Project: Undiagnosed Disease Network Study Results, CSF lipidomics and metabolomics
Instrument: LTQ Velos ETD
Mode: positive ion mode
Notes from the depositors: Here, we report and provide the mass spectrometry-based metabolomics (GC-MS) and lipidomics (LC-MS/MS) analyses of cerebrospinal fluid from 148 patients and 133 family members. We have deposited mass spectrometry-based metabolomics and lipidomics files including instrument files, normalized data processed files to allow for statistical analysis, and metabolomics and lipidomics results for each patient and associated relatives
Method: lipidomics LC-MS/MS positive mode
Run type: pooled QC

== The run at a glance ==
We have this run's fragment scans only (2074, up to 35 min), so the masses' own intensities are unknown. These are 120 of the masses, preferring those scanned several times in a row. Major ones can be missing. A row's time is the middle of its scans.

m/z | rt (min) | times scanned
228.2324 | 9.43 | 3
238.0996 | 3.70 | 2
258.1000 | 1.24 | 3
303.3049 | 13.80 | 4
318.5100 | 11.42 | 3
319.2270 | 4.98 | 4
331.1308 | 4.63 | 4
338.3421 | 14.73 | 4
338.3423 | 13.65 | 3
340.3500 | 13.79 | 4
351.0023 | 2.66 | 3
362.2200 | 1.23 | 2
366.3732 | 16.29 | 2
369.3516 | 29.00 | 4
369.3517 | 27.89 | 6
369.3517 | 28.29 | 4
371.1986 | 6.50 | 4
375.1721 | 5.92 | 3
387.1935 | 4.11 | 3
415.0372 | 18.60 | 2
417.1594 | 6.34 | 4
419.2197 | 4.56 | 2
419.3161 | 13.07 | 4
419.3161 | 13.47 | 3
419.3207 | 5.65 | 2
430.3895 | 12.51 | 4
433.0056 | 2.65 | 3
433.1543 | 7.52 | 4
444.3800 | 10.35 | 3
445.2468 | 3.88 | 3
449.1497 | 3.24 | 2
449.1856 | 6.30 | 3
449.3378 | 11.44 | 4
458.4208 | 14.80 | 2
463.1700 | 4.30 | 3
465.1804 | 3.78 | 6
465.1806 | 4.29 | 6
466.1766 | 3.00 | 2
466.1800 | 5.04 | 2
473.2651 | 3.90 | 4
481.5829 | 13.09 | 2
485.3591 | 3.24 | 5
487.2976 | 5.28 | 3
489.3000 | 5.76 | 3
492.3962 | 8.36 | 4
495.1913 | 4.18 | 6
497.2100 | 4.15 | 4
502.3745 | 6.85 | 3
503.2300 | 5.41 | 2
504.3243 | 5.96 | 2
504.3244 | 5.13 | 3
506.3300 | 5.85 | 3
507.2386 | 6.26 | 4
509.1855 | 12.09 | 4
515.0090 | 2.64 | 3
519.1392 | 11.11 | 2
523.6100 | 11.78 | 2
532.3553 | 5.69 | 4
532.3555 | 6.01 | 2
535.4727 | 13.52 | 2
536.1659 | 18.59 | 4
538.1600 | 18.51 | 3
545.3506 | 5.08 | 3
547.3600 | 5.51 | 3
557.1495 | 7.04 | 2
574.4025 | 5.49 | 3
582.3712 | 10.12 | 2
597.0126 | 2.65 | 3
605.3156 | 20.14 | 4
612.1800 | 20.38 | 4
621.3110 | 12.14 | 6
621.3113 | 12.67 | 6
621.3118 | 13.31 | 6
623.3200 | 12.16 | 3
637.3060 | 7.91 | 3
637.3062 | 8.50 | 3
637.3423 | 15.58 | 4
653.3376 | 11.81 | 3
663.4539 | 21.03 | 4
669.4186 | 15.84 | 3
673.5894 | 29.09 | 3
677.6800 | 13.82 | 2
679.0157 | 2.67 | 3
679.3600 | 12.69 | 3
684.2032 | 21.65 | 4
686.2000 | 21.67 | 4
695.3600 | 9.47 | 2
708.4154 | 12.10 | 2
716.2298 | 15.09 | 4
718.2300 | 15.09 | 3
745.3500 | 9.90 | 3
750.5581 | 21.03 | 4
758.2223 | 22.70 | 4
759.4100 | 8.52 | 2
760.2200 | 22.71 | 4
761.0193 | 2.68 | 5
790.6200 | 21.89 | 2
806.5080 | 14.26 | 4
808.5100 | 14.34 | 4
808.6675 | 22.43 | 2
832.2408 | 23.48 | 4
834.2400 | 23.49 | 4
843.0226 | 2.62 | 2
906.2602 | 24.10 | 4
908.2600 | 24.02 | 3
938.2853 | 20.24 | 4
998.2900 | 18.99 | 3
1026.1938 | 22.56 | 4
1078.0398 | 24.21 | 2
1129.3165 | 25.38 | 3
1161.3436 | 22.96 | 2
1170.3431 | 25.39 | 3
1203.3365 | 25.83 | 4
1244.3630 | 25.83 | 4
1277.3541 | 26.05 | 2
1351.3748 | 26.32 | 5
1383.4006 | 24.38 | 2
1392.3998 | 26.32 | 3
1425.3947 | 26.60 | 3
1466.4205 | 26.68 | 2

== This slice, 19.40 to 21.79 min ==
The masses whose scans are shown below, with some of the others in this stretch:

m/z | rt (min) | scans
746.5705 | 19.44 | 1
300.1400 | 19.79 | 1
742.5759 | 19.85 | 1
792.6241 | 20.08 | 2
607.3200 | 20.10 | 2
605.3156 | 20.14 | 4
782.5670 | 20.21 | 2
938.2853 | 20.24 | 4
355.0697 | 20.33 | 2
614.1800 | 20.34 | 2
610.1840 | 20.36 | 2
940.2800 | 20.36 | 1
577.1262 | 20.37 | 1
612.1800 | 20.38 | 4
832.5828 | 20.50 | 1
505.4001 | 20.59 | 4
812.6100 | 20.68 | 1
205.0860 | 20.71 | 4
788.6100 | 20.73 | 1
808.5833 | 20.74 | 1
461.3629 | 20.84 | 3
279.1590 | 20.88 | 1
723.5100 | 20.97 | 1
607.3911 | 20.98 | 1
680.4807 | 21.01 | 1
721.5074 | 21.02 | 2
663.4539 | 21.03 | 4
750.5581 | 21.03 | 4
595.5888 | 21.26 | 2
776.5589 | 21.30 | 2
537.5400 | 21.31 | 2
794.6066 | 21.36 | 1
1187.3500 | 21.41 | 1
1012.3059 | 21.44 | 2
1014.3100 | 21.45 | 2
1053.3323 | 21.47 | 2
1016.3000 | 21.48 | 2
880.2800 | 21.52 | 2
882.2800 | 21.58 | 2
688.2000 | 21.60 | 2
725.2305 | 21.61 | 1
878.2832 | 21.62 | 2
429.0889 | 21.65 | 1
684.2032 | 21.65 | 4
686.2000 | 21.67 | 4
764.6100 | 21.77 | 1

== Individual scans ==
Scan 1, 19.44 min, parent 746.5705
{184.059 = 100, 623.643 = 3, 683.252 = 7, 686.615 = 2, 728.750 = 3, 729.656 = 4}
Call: Ion formula probably C41H81NO8P+.

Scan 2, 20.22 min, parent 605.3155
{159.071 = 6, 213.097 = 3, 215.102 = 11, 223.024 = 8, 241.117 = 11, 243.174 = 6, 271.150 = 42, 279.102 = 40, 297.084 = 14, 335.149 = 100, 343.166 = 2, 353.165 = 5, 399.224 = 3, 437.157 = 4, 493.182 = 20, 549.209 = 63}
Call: Ion formula probably C33H51O6P2+. A better scan would help confirm this.

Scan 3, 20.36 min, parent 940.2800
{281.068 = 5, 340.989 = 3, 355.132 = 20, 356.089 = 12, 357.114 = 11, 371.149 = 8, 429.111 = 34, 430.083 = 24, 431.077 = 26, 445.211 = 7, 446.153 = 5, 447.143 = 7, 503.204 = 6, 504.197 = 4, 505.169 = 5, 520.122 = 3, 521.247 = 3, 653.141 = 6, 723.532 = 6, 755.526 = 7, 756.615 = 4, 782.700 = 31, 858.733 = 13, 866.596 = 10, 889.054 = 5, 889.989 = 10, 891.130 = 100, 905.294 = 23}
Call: Reads as siloxane background ion. A better scan would help confirm this. (p = 0.89)

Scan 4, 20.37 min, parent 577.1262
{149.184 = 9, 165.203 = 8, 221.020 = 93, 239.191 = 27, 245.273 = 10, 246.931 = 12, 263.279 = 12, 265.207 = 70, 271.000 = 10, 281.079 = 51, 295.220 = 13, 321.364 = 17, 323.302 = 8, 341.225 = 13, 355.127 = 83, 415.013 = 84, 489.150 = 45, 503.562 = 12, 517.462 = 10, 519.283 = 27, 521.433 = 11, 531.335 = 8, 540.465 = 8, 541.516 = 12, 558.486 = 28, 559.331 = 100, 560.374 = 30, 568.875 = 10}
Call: Reads as siloxane background ion. A better scan would help confirm this. (p = 0.93)

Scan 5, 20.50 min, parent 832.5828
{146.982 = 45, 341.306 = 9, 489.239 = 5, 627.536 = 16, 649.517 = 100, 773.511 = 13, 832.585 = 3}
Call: Tentatively the lipid PC 38:4 (C46H84NO8P, [M+Na]+). (p = 0.50).
Peak formulas, by exact mass:
  146.982 C2H5NaO4P+
  341.306 C21H41O3+
  489.239 C25H39NaO6P+
  627.536 C41H71O4+
  773.511 C43H75NaO8P+
  832.585 precursor

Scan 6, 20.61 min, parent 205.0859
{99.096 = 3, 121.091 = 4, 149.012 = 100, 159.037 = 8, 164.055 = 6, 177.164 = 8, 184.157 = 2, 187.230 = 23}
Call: Composition C12H13O3+; not identified further. A better scan would help confirm this. Some main peaks are unassigned, so the spectrum may be mixed.

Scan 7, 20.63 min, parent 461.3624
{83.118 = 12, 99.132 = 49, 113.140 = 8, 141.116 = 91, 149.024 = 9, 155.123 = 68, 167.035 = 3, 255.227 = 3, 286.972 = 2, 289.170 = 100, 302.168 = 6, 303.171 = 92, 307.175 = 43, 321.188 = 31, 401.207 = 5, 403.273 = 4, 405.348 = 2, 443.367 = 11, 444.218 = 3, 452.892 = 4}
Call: Composition C29H49O4+; not identified further. A better scan would help confirm this. Some main peaks are unassigned, so the spectrum may be mixed.

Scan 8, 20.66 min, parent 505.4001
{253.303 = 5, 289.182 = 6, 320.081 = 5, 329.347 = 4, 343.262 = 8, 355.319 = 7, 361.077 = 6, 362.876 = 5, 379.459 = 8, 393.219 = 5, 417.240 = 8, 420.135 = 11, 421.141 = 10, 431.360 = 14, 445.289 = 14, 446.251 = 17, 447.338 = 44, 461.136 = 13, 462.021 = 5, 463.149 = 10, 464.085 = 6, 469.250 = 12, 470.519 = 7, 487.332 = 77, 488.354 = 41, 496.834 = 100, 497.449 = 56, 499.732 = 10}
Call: Ion formula probably C30H53N2O4+. A better scan would help confirm this. Some main peaks are unassigned, so the spectrum may be mixed.

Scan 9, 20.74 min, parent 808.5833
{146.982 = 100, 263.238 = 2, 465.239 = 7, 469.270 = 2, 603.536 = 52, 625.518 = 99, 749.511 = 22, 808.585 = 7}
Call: Ion formula probably C44H84NNaO8P+. (p = 0.77). Class: Glycerophospholipids.
Peak formulas, by exact mass:
  146.982 C2H5NaO4P+
  465.239 C23H39NaO6P+
  603.536 C39H71O4+
  749.511 C41H75NaO8P+
  808.585 precursor

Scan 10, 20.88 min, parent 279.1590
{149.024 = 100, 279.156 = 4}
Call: Ion C16H23O4+, likely [M+H]+ of C16H22O4; structure open. (p = 0.79). Class: Benzene and substituted derivatives.
Ranked candidates for C16H22O4 [M+H]+:
  Dibutyl phthalate, CCCCOC(=O)c1ccccc1C(=O)OCCCC, p=0.30
  Diisobutyl phthalate, CC(C)COC(=O)c1ccccc1C(=O)OCC(C)C, p=0.07
  Octyl hydrogen phthalate, CCCCCCCCOC(=O)c1ccccc1C(=O)O, p=0.07
  something else, p=0.56
Peak formulas, by exact mass:
  149.024 C8H5O3+

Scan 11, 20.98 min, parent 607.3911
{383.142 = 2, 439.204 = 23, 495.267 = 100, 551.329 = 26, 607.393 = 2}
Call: Ion C38H56O4P+, likely [M+H]+ of C38H55O4P; structure open. (p = 0.88). Class: Organic phosphoric acids and derivatives.
Ranked candidates for C38H55O4P [M+H]+:
  CC(C)(C)c1ccc(OP(=O)(Oc2ccc(C(C)(C)C)cc2C(C)(C)C)Oc2ccc(C(C)(C)C)cc2C(C)(C)C)cc1 (in silico), p=0.16
  (2-tert-butylphenyl) bis(2,4-ditert-butylphenyl) phosphate, CC(C)(C)c1ccc(OP(=O)(Oc2ccccc2C(C)(C)C)Oc2ccc(C(C)(C)C)cc2C(C)(C)C)c(C(C)(C)C)c1, p=0.04
  something else, p=0.80
Peak formulas, by exact mass:
  439.204 C26H32O4P+
  495.267 C30H40O4P+
  551.329 C34H48O4P+
  607.393 precursor

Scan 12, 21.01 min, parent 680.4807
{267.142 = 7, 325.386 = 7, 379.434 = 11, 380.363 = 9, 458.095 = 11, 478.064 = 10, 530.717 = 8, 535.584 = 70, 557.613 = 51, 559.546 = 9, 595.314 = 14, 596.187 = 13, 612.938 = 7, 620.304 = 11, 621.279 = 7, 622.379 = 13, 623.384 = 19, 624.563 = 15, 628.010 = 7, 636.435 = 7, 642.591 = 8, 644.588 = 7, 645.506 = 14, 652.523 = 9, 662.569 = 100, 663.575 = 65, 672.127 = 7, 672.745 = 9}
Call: Ion formula probably C42H67NO4P+. This ion alone may not settle the call.

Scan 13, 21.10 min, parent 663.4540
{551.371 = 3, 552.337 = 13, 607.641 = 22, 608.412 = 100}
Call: Composition C42H64O4P+; not identified further. A better scan would help confirm this.

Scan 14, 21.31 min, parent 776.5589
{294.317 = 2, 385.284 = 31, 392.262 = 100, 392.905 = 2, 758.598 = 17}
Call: Ion formula probably C45H79NO7P+. A better scan would help confirm this.

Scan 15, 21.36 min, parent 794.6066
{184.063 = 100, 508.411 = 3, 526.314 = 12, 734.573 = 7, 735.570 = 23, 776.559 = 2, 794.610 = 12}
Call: Ion formula probably C46H85NO7P+. A better scan would help confirm this. Some main peaks are unassigned, so the spectrum may be mixed.

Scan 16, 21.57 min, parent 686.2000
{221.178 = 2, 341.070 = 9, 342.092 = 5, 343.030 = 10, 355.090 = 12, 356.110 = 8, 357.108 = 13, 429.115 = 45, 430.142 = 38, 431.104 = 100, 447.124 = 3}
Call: Reads as siloxane background ion. A better scan would help confirm this. (p = 0.93)

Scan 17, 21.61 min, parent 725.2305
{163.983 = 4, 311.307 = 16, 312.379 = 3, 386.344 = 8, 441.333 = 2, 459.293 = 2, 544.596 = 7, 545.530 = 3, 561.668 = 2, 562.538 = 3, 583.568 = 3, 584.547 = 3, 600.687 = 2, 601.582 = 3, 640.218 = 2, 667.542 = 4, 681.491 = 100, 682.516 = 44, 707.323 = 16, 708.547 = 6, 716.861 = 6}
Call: Ion formula probably C33H41O18+. A better scan would help confirm this. Some main peaks are unassigned, so the spectrum may be mixed.

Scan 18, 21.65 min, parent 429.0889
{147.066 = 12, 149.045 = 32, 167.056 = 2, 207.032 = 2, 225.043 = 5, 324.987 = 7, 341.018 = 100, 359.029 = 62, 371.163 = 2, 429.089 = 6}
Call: Reads as siloxane background ion. (p = 0.95)

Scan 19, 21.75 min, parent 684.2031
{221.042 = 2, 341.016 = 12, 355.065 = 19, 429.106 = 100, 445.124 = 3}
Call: Reads as siloxane background ion. A better scan would help confirm this. (p = 0.93)

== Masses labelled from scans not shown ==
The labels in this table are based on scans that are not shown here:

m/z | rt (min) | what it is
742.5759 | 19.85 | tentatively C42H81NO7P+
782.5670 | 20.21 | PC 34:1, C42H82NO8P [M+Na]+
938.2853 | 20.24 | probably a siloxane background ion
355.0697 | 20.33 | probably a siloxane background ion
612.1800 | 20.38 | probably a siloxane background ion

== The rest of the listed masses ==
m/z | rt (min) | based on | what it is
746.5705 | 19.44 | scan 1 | tentatively C41H81NO8P+
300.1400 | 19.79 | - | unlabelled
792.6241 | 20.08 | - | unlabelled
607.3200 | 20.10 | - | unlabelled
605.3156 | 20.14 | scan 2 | tentatively C33H51O6P2+
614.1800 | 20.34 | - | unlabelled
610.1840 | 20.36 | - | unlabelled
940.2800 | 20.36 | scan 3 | probably a siloxane background ion
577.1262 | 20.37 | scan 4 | probably a siloxane background ion
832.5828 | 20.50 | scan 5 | tentatively PC 38:4, C46H84NO8P [M+Na]+
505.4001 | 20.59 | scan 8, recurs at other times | tentatively C30H53N2O4+ (the spectrum may be mixed) (perhaps background, or a peak's tail)
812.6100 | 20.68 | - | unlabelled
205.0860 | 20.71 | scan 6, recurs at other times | probably C12H13O3+ (the spectrum may be mixed) (perhaps background, or a peak's tail)
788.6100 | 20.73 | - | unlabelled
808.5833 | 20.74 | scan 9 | tentatively C44H84NNaO8P+
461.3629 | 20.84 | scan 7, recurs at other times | probably C29H49O4+ (the spectrum may be mixed) (perhaps background, or a peak's tail)
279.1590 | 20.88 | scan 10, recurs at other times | probably C16H22O4 [M+H]+ (perhaps background, or a peak's tail)
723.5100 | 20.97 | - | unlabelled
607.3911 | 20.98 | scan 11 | probably C38H55O4P [M+H]+
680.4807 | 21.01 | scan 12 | tentatively C42H67NO4P+
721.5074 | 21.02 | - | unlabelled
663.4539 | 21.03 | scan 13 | probably C42H64O4P+
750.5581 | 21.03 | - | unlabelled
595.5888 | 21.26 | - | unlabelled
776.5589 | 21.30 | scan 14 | tentatively C45H79NO7P+
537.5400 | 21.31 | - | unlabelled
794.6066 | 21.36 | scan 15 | tentatively C46H85NO7P+ (the spectrum may be mixed)
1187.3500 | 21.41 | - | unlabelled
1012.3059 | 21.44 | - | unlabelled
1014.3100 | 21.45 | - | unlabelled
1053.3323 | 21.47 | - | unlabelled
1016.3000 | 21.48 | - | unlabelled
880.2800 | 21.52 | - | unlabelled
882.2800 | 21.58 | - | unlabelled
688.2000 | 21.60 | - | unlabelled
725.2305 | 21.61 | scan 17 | tentatively C33H41O18+ (the spectrum may be mixed)
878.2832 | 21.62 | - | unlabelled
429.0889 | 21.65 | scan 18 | probably a siloxane background ion
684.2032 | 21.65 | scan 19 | probably a siloxane background ion
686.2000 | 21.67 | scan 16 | probably a siloxane background ion
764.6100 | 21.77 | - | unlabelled